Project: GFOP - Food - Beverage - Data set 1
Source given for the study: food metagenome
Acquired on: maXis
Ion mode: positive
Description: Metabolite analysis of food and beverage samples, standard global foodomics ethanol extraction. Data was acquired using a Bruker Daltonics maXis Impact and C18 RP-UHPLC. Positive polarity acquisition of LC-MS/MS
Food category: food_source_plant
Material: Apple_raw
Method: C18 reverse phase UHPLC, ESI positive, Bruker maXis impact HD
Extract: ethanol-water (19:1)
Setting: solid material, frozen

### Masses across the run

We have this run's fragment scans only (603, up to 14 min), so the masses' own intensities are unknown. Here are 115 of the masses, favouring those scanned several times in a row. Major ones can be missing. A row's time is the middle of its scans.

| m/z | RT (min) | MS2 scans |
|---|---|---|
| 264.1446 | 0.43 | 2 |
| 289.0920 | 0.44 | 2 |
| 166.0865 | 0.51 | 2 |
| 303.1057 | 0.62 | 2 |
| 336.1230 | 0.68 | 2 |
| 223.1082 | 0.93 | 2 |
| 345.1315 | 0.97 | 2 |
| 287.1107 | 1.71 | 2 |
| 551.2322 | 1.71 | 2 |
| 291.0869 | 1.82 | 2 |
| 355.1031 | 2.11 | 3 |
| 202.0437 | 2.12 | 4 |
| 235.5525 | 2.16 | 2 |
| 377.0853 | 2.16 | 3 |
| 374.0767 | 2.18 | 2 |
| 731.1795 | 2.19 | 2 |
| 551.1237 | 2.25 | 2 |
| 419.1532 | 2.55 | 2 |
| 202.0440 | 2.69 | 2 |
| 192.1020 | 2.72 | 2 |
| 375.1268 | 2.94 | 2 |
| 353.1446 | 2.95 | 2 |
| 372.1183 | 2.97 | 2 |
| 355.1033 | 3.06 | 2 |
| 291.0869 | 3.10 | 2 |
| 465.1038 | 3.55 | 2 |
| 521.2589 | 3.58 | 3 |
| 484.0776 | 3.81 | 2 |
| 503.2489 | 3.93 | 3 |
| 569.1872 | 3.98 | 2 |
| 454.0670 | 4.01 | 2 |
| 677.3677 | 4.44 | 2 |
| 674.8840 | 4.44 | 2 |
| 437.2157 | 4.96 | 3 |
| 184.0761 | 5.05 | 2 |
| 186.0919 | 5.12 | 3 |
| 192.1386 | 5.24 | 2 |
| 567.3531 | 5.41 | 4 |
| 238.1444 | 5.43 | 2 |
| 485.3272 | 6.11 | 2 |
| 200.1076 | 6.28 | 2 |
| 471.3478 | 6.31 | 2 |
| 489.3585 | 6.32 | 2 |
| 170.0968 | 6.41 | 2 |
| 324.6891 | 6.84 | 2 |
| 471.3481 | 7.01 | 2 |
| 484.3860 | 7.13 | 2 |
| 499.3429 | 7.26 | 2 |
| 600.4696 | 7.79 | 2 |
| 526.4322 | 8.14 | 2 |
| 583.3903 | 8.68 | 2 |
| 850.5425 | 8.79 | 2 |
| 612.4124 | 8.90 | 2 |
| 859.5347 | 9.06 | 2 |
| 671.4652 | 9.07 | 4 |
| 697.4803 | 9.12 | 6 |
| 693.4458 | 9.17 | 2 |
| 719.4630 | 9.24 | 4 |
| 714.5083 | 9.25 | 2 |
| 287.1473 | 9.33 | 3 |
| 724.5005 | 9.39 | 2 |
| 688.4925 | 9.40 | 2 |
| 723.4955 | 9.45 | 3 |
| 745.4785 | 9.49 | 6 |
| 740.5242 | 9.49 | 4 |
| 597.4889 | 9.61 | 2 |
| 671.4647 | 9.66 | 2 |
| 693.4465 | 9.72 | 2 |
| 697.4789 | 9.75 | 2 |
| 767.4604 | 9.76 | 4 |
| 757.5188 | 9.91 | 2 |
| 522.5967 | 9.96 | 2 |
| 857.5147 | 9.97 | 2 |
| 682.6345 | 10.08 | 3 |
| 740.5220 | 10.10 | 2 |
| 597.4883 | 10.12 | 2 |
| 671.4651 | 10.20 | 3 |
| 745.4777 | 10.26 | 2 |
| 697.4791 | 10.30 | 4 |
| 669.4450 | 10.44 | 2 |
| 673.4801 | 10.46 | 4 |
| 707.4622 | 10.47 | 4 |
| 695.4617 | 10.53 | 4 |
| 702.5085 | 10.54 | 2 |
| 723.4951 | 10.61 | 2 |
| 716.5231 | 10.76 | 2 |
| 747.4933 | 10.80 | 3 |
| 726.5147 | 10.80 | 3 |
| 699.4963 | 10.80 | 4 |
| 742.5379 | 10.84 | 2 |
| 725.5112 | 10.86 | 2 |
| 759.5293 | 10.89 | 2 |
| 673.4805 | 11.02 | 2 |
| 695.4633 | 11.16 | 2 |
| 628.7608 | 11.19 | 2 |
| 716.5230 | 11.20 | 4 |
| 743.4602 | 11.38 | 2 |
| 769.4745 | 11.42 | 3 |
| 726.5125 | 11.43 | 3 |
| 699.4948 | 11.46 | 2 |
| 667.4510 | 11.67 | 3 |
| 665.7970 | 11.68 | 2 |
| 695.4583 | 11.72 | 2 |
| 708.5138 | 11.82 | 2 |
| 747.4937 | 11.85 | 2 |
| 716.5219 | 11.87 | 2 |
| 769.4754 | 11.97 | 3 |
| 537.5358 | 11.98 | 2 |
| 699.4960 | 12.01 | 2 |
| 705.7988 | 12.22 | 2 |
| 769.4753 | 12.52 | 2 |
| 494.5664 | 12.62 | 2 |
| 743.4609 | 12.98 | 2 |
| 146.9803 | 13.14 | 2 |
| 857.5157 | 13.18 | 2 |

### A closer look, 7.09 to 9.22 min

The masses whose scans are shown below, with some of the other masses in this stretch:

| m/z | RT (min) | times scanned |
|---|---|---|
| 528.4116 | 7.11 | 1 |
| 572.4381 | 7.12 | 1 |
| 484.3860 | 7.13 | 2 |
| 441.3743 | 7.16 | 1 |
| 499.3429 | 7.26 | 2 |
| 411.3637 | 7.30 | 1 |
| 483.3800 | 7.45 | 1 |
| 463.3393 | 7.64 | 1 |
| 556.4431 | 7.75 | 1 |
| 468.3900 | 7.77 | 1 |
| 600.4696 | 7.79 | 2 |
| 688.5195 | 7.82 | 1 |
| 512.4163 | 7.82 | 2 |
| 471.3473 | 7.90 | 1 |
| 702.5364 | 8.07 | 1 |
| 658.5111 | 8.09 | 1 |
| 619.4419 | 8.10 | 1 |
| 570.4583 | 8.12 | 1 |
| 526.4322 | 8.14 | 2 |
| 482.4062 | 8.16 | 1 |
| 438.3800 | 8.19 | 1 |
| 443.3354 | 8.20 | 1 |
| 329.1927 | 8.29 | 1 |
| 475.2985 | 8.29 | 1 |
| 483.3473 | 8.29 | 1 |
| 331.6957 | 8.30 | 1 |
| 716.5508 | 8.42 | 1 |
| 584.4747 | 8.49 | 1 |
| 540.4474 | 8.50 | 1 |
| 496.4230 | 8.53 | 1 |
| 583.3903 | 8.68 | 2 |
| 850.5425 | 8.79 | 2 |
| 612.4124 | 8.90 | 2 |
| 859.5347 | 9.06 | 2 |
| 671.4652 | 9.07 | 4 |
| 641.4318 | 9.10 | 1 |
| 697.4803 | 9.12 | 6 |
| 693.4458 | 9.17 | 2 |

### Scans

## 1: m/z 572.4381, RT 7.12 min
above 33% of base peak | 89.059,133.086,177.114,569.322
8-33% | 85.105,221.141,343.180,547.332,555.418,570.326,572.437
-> Ion formula C28H62NO10+; adduct and structure open. Likely class: Organooxygen compounds.
Peak formulas, by exact mass:
  572.437 C28H62NO10+ precursor
  221.141 C13H19NO2+•
  177.114 C11H15NO+•
  133.086 C6H13O3+
  89.059 C4H9O2+

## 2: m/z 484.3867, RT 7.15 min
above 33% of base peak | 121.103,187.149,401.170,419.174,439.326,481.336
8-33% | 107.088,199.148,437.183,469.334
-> Best ion formula, uncertain: C24H54NO8+. This scan alone may not settle the call.

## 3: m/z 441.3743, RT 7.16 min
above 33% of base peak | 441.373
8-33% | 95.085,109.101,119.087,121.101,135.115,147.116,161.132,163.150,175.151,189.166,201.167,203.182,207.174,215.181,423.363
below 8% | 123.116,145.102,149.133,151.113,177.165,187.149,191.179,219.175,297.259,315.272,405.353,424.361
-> Ion formula C30H49O2+; adduct and structure open.

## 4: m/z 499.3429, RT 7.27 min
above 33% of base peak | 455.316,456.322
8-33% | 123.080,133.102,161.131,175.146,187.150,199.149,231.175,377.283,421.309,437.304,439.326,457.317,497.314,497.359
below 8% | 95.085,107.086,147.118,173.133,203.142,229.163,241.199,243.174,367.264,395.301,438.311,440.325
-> Ion formula C31H47O5+; adduct and structure open.
Peak formulas, by exact mass:
  455.316 C29H43O4+ (C2H4O lost)
  437.304 C29H41O3+ (C2H6O2 lost)
  367.264 C25H35O2+
  243.174 C17H23O+
  231.175 C16H23O+
  203.142 C14H19O+
  199.149 C15H19+
  173.133 C13H17+
  133.102 C10H13+
  123.080 C8H11O+
  107.086 C8H11+
  95.085 C7H11+

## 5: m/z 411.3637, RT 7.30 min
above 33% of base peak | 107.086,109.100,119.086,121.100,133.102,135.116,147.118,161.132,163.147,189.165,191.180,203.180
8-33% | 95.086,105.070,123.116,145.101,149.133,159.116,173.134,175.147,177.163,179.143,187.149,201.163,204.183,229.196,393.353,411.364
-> Likely formula C29H46O ([M+H]+, ion C29H47O+).
Peak formulas, by exact mass:
  411.364 C29H47O+ precursor
  393.353 C29H45+ (H2O lost)
  229.196 C17H25+
  203.180 C15H23+
  191.180 C14H23+
  189.165 C14H21+
  187.149 C14H19+
  179.143 C12H19O+
  177.163 C13H21+
  161.132 C12H17+
  159.116 C12H15+
  149.133 C11H17+
  147.118 C11H15+
  145.101 C11H13+
  135.116 C10H15+
  133.102 C10H13+
  119.086 C9H11+
  107.086 C8H11+
  105.070 C8H9+
  95.086 C7H11+
Possible structures for C29H46O [M+H]+ (probability):
  0.15 CC1(C)CCC2CCC3(C)C(=CCC4C5(C)CCC(=O)C(C)(C)C5CCC43C)C2C1
  0.03 CC1CCC2(C)CCC3(C)C(=CCC4C5(C)CCC(=O)C(C)C5CCC43C)C2C1C
  0.82 none of these

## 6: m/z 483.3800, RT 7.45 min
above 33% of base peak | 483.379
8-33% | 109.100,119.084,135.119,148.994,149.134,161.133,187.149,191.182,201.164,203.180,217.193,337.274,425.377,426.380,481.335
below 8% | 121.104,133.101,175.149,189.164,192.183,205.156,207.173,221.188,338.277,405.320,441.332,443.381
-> Mass differences fit C3H6 to 441.332. Fragments with one fitting formula: 161.133 C12H17+, 133.101 C10H13+.

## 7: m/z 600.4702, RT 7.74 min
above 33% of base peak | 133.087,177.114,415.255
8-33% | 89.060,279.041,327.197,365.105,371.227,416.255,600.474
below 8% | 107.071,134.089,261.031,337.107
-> [M+NH4]+ of C30H62O10; probably Polidocanol, CCCCCCCCCCCCOCCOCCOCCOCCOCCOCCOCCOCCOCCO or a near isomer.
Peak formulas, by exact mass:
  600.474 C30H66NO10+ precursor
  415.255 C18H39O10+
  133.087 C6H13O3+
  107.071 C4H11O3+
  89.060 C4H9O2+

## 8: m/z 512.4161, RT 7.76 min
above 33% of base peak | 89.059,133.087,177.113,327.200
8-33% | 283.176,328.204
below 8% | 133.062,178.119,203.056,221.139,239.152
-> Likely formula C26H54O8 ([M+NH4]+, ion C26H58NO8+).
Peak formulas, by exact mass:
  283.176 C12H27O7+
  221.139 C10H21O5+
  177.113 C8H17O4+
  133.087 C6H13O3+
  89.059 C4H9O2+
Possible structures for C26H54O8 [M+NH4]+ (probability):
  0.38 Dodecylheptaglycol, CCCCCCCCCCCCOCCOCCOCCOCCOCCOCCOCCO
  0.04 CCCCCCCCCCC(C)OCCOCCOCCOCCOCCOCCOCCO (in silico)
  0.04 CCCCCCCC(CCCC)OCCOCCOCCOCCOCCOCCOCCO
  0.54 none of these

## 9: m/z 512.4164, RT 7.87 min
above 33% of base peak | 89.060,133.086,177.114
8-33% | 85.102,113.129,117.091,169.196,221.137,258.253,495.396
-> Tentatively Dodecylheptaglycol, CCCCCCCCCCCCOCCOCCOCCOCCOCCOCCOCCO or a related isomer (C26H54O8, [M+NH4]+).
Peak formulas, by exact mass:
  169.196 C12H25+
  133.086 C6H13O3+
  117.091 C6H13O2+
  89.060 C4H9O2+
  85.102 C6H13+

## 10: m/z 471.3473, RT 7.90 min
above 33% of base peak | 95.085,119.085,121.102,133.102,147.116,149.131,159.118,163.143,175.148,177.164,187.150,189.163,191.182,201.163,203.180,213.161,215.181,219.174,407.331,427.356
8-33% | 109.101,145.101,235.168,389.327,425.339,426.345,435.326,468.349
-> Likely formula C30H46O4 ([M+H]+, ion C30H47O4+).

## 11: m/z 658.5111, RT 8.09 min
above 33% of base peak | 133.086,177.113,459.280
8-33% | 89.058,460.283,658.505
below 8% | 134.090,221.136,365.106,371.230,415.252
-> Likely formula C33H68O11 ([M+NH4]+, ion C33H72NO11+).
Peak formulas, by exact mass:
  658.505 C33H72NO11+ precursor
  459.280 C20H43O11+
  177.113 C8H17O4+
  133.086 C6H13O3+
Possible structures for C33H68O11 [M+NH4]+ (probability):
  0.13 CCCCCCCCCCCC(C)OCCOCCOCCOCCOCCOCCOCCOCCOCCOCCO
  0.11 C13-Alcohol-10-ethoxylate, CCCCCCCCCCCCCOCCOCCOCCOCCOCCOCCOCCOCCOCCOCCO
  0.76 none of these

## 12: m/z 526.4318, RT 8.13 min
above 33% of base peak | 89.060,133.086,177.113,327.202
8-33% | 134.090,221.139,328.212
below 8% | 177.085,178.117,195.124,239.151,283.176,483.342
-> Likely formula C27H56O8 ([M+NH4]+, ion C27H60NO8+). Likely class: Organooxygen compounds.
Peak formulas, by exact mass:
  327.202 C14H31O8+
  283.176 C12H27O7+
  195.124 C8H19O5+
Possible structures for C27H56O8 [M+NH4]+ (probability):
  0.19 CCCCCCCCCCCCCOCCOCCOCCOCCOCCOCCOCCO
  0.10 CCCCCCCCCCCC(C)OCCOCCOCCOCCOCCOCCOCCO (in silico)
  0.71 none of these

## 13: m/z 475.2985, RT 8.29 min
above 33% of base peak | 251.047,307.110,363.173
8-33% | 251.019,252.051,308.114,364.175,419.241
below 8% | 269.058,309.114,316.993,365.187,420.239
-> Likely formula C28H43O4P ([M+H]+, ion C28H44O4P+). Likely class: Organic phosphoric acids and derivatives.
Peak formulas, by exact mass:
  363.173 C20H28O4P+
  307.110 C16H20O4P+
  251.047 C12H12O4P+

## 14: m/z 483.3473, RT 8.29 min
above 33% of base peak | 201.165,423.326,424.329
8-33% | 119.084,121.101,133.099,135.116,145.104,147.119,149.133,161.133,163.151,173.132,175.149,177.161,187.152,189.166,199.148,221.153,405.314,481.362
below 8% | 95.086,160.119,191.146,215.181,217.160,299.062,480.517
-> Ion formula C31H47O4+; adduct and structure open.

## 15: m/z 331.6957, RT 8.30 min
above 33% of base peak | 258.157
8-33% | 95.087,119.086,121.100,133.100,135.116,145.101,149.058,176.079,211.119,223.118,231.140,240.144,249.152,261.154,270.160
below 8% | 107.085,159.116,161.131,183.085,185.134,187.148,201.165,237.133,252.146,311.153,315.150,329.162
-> Fragments with one fitting formula: 119.086 C9H11+.

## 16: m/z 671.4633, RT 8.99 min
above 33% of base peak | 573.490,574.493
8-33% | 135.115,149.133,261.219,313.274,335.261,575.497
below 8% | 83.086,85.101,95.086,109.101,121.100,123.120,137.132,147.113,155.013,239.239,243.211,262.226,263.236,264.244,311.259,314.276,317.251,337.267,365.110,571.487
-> Ion formula C37H68O8P+; adduct and structure open.

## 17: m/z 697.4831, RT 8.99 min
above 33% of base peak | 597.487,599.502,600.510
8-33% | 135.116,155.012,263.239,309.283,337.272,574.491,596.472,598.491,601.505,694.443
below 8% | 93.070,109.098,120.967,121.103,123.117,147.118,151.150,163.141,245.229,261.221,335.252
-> Likely formula C39H69O8P ([M+H]+, ion C39H70O8P+). Likely class: Glycerophospholipids. This scan alone may not settle the call.
Peak formulas, by exact mass:
  600.510 C39H68O4+•
  599.502 C39H67O4+ (H3PO4 lost)
  597.487 C39H65O4+
  261.221 C18H29O+
  135.116 C10H15+
  123.117 C9H15+
  93.070 C7H9+

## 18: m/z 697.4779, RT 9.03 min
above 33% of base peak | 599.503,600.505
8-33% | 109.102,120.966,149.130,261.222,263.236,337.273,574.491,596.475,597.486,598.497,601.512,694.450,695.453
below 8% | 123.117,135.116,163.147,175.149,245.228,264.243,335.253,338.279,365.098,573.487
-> Fragments with one fitting formula: 123.117 C9H15+, 109.102 C8H13+.

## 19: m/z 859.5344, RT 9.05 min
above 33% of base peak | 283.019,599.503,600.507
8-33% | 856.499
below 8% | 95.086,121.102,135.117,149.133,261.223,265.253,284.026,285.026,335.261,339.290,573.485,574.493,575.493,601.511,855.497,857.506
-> Tentatively the lipid PI 36:4 (C45H79O13P, [M+H]+).

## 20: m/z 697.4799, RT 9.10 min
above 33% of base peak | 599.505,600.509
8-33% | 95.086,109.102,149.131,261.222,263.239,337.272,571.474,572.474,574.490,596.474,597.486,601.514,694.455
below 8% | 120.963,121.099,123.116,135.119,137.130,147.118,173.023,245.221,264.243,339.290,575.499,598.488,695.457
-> Tentatively the lipid PA 36:4 (C39H69O8P, [M+H]+).

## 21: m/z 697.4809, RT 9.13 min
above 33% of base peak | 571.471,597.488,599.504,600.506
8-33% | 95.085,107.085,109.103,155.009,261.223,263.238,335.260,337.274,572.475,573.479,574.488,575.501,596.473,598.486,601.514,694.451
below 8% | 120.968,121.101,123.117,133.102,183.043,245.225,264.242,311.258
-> Likely formula C39H69O8P ([M+H]+, ion C39H70O8P+).
Peak formulas, by exact mass:
  599.504 C39H67O4+ (H3PO4 lost)
  597.488 C39H65O4+
  571.471 C37H63O4+
  337.274 C21H37O3+
  311.258 C19H35O3+
  263.238 C18H31O+
  123.117 C9H15+
  121.101 C9H13+
  120.968 C2H2O4P+
  107.085 C8H11+
  95.085 C7H11+

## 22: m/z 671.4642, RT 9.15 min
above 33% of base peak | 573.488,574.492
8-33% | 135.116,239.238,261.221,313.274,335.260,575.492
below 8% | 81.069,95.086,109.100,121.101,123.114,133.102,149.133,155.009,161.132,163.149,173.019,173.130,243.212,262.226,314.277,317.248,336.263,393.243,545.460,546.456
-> Likely formula C37H67O8P ([M+H]+, ion C37H68O8P+). Likely class: Glycerophospholipids.
Peak formulas, by exact mass:
  573.488 C37H65O4+ (H3PO4 lost)
  317.248 C21H33O2+
  313.274 C19H37O3+
  261.221 C18H29O+
  239.238 C16H31O+
  149.133 C11H17+
  135.116 C10H15+
  121.101 C9H13+

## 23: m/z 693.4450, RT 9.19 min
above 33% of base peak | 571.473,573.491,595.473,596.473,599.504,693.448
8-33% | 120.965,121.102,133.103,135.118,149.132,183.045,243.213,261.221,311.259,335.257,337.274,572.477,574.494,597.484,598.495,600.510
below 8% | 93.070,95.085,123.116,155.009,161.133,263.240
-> Fragments with one fitting formula: 161.133 C12H17+, 121.102 C9H13+, 93.070 C7H9+.

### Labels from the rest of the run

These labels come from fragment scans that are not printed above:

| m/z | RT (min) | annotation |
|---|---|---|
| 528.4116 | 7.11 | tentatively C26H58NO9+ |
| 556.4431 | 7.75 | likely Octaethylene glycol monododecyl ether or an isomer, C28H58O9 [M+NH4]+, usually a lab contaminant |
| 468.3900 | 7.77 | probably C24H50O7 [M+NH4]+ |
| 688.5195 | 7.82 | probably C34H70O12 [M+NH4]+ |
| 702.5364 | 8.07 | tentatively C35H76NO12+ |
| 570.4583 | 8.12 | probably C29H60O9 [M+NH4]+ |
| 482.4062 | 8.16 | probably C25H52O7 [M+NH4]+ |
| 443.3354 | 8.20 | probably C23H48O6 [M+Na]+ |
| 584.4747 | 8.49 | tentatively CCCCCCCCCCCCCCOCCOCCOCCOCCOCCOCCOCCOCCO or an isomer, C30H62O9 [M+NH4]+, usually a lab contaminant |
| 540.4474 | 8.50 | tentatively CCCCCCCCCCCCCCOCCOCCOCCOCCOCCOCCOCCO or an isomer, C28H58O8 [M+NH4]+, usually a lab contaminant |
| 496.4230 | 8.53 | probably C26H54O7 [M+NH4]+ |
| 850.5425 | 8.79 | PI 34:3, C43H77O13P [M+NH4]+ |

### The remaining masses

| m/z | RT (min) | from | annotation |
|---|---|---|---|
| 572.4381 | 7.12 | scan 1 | C28H62NO10+ |
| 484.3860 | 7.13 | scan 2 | tentatively C24H54NO8+ |
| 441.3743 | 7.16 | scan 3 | probably C30H49O2+ |
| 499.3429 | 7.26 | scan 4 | C31H47O5+ |
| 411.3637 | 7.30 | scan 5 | probably C29H46O [M+H]+ |
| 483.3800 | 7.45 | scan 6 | unlabelled |
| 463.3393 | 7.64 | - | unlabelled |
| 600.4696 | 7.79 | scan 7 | likely Polidocanol or an isomer, C30H62O10 [M+NH4]+, usually a lab contaminant |
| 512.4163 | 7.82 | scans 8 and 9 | tentatively Dodecylheptaglycol or an isomer, C26H54O8 [M+NH4]+, usually a lab contaminant |
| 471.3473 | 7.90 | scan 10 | probably C30H46O4 [M+H]+ |
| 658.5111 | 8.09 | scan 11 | probably C33H68O11 [M+NH4]+ |
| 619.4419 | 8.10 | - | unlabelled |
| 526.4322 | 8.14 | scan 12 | probably C27H56O8 [M+NH4]+ |
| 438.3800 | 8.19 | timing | probably [M+NH4]+ of the molecule that gives 443.3354 (C23H48O6) |
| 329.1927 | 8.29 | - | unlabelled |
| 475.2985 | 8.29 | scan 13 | probably C28H43O4P [M+H]+ |
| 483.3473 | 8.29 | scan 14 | probably C31H47O4+ |
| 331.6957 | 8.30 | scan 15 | unlabelled |
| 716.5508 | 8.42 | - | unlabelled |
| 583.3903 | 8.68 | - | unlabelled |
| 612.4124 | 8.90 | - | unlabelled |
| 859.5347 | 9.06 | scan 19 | tentatively PI 36:4, C45H79O13P [M+H]+ |
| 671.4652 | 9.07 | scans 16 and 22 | probably C37H67O8P [M+H]+ |
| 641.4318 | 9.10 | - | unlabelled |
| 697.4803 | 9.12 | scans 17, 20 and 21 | tentatively PA 36:4, C39H69O8P [M+H]+ |
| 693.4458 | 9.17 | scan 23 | unlabelled |

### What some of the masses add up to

- At 8.20 min, 2 masses probably come from one molecule, C23H48O6: 443.3354 [M+Na]+ and 438.3800 [M+NH4]+.